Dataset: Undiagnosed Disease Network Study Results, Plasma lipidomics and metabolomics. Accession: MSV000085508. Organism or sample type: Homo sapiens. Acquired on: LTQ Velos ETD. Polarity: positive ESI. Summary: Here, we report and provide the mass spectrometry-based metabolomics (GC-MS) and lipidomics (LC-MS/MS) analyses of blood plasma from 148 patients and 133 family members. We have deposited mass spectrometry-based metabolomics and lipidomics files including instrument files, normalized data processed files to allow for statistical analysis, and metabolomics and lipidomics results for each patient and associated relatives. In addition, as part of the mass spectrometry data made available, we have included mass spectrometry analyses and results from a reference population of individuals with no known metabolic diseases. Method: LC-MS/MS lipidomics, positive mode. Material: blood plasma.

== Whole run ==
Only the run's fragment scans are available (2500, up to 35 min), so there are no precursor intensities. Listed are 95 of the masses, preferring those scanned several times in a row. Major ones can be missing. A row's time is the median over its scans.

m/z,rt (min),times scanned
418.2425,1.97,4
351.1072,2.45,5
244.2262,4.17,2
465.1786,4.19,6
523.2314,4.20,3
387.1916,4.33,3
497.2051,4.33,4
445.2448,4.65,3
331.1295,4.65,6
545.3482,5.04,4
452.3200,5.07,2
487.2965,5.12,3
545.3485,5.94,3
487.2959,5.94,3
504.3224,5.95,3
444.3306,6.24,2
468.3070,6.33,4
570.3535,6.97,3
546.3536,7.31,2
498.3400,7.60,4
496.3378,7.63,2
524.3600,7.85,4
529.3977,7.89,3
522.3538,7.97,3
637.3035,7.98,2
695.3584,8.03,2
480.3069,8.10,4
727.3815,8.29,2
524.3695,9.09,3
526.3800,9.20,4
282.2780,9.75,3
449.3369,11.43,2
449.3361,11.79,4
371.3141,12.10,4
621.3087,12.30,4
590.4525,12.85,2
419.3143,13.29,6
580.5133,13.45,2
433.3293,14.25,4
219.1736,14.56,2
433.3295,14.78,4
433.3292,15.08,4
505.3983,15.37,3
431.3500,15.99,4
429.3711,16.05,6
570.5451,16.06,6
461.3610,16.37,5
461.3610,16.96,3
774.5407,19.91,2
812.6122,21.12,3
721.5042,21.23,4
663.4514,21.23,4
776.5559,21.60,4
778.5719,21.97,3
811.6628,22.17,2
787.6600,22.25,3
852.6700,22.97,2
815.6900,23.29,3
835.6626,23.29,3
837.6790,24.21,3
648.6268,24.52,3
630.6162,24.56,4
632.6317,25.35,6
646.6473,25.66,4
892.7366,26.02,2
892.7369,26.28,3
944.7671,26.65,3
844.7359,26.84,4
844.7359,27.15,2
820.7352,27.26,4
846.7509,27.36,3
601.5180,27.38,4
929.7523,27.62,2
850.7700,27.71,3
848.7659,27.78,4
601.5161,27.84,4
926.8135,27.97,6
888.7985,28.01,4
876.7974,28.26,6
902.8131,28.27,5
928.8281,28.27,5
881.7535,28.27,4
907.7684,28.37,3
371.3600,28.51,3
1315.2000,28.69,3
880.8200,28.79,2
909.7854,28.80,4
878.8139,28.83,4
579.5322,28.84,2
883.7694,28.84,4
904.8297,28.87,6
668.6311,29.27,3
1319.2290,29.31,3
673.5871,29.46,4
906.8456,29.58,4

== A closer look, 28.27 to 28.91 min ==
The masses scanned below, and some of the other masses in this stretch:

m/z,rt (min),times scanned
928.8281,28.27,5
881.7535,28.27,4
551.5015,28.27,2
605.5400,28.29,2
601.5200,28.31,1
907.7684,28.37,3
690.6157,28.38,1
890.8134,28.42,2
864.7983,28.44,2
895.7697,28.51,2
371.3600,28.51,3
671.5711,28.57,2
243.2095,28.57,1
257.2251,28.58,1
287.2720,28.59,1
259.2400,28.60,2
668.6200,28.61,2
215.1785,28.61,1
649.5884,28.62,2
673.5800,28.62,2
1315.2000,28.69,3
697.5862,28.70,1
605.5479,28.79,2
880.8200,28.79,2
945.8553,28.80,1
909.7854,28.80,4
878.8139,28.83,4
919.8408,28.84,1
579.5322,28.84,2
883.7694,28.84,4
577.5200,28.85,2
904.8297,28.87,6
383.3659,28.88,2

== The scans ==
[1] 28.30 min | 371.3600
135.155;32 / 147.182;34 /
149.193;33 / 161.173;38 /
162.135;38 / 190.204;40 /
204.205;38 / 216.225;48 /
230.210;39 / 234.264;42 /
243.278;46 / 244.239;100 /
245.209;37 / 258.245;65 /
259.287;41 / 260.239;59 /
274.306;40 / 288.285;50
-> No annotation.

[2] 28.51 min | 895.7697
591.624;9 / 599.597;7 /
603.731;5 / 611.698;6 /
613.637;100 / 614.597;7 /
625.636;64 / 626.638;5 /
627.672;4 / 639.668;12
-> Ion formula C56H104NaO6+; adduct and structure open. This scan alone may not settle the call.

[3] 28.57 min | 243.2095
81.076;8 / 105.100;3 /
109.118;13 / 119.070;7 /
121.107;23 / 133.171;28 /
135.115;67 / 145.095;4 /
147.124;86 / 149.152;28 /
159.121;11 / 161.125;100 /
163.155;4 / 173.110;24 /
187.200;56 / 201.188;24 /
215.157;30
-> Ion formula C18H27+; adduct and structure open. This scan alone may not settle the call. Much of the strong signal is not assigned to this ion.

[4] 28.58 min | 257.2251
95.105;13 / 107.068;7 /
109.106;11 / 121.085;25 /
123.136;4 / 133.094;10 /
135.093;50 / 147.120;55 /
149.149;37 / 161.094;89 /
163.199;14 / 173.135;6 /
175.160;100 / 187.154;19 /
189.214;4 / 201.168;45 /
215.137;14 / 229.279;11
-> Ion formula C19H29+; adduct and structure open. This scan alone may not settle the call. Much of the strong signal is not assigned to this ion.

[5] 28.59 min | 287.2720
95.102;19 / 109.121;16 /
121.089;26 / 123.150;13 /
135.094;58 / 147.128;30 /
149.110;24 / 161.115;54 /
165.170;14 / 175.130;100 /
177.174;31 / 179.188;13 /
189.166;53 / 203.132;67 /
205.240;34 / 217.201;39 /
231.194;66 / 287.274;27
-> Ion formula C21H35+; adduct and structure open. This scan alone may not settle the call. Much of the strong signal is not assigned to this ion.

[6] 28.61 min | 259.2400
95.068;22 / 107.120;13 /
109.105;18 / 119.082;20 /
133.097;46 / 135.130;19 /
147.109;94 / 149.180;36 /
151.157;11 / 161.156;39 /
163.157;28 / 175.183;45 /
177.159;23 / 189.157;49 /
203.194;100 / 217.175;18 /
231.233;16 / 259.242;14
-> Ion formula C19H31+; adduct and structure open. This scan alone may not settle the call. Much of the strong signal is not assigned to this ion.

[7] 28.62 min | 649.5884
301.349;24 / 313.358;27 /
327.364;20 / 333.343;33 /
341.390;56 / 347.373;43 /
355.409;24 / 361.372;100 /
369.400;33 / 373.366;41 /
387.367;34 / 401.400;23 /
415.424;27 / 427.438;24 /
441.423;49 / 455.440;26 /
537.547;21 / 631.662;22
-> Best ion formula, uncertain: C45H77O2+. This scan alone may not settle the call. Much of the strong signal is not assigned to this ion.

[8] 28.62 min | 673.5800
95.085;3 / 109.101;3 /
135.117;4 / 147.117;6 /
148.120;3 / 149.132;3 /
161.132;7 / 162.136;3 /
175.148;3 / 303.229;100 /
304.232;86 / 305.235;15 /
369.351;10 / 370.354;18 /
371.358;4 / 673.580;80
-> Low-mass fragments fit 161.132 C12H17+, 147.117 C11H15+.

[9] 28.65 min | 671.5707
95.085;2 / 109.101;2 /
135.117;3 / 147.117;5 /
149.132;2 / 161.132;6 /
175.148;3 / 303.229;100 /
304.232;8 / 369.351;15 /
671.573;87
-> Tentatively the lipid CE 18:2 (C45H76O2, [M+Na]+).
Peak assignments:
m/z 671.573 C45H76NaO2+ precursor
m/z 369.351 C27H45+
m/z 303.229 C18H32NaO2+
m/z 161.132 C12H17+
m/z 147.117 C11H15+

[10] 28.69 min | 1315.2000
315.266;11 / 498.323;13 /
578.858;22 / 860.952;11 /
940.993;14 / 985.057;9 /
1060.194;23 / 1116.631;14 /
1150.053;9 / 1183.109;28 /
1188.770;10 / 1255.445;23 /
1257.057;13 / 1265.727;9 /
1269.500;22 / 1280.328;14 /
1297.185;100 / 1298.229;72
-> Best ion formula, uncertain: C90H156NO4+. This ion alone may not settle the call.

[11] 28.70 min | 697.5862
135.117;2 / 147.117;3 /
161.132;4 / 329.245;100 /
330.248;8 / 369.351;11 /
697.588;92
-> Ion C47H78NaO2+, likely [M+Na]+ of C47H78O2; structure open.
Peak assignments:
m/z 697.588 C47H78NaO2+ precursor
m/z 369.351 C27H45+
m/z 329.245 C20H34NaO2+

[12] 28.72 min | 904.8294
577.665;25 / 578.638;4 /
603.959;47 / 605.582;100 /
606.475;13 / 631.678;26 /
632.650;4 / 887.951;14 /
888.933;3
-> Best ion formula, uncertain: C57H110NO6+. This scan alone may not settle the call.

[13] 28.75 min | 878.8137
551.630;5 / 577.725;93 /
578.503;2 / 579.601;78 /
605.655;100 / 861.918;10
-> Ion formula C55H108NO6+; adduct and structure open. This scan alone may not settle the call.

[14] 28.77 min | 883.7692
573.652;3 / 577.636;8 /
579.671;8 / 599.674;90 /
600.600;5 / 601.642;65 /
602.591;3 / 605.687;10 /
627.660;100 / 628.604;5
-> Ion formula C55H104NaO6+; adduct and structure open. This scan alone may not settle the call.

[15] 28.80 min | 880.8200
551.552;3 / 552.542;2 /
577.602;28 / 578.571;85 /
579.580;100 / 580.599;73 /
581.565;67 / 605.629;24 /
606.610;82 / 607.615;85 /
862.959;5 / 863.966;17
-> Best ion formula, uncertain: C55H108NO6+. The selected precursor is its M+2 isotope peak.

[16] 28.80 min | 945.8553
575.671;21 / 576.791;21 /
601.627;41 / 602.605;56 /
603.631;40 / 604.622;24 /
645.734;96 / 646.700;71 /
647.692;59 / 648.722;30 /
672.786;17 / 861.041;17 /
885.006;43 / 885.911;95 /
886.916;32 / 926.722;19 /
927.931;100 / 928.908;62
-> Best ion formula, uncertain: C59H113N2O6+. This ion alone may not settle the call.

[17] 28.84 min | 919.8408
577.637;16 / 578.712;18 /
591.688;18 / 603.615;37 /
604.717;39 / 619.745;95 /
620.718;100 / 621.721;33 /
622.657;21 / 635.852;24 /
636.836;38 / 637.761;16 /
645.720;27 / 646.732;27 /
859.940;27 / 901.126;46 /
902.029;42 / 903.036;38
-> Best ion formula, uncertain: C57H111N2O6+. This ion alone may not settle the call.

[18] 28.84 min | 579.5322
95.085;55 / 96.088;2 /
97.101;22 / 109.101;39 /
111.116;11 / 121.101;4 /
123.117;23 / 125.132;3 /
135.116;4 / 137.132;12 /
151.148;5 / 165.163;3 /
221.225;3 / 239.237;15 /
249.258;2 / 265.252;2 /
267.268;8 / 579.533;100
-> Best ion formula, uncertain: C37H71O4+.
Peak assignments:
m/z 579.533 C37H71O4+ precursor
m/z 267.268 C18H35O+
m/z 239.237 C16H31O+
m/z 221.225 C16H29+
m/z 165.163 C12H21+
m/z 151.148 C11H19+
m/z 137.132 C10H17+
m/z 135.116 C10H15+
m/z 125.132 C9H17+
m/z 123.117 C9H15+
m/z 121.101 C9H13+
m/z 111.116 C8H15+
m/z 109.101 C8H13+
m/z 97.101 C7H13+
m/z 95.085 C7H11+

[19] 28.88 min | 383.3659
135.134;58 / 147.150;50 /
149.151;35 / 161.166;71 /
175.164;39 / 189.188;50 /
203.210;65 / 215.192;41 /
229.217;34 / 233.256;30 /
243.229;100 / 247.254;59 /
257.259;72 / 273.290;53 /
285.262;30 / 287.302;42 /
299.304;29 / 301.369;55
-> Ion formula C28H47+; adduct and structure open. This scan alone may not settle the call. Much of the strong signal is not assigned to this ion.

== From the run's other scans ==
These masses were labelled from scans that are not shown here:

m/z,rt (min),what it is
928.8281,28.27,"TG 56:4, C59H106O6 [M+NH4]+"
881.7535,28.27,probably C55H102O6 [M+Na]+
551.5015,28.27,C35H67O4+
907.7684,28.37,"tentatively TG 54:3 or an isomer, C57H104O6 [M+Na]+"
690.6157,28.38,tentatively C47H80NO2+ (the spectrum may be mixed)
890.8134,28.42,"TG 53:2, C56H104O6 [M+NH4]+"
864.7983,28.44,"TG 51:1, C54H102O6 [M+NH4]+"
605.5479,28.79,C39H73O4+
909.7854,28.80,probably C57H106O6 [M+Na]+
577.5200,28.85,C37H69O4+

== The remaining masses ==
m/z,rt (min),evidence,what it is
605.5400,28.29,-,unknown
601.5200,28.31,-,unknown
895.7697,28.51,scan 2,probably C56H104NaO6+
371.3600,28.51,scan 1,unknown
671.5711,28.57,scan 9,"tentatively CE 18:2, C45H76O2 [M+Na]+"
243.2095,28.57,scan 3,probably C18H27+ (the spectrum may be mixed)
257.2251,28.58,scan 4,probably C19H29+ (the spectrum may be mixed)
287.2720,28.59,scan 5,probably C21H35+ (the spectrum may be mixed)
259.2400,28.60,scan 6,probably C19H31+ (the spectrum may be mixed)
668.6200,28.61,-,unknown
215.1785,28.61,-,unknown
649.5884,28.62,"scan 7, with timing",probably [M+H]+ of the molecule that gives 671.5711 (tentatively CE 18:2)
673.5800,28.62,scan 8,unknown
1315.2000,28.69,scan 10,tentatively C90H156NO4+
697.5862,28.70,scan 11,probably C47H78O2 [M+Na]+
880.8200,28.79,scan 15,perhaps an isotope peak of C55H108NO6+
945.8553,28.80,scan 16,tentatively C59H113N2O6+
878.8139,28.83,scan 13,probably C55H108NO6+
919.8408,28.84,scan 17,tentatively C57H111N2O6+
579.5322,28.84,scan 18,tentatively C37H71O4+
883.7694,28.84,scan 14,probably C55H104NaO6+
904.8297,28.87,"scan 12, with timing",probably [M+NH4]+ of the molecule that gives 909.7854 (C57H106O6)
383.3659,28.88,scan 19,probably C28H47+ (the spectrum may be mixed)

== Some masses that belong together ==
- At 28.57 min, 2 masses probably come from one molecule, tentatively CE 18:2 (C45H76O2): 671.5711 [M+Na]+ and 649.5884 [M+H]+.
- At 28.80 min, 2 masses probably come from one molecule, C57H106O6: 909.7854 [M+Na]+ and 904.8297 [M+NH4]+.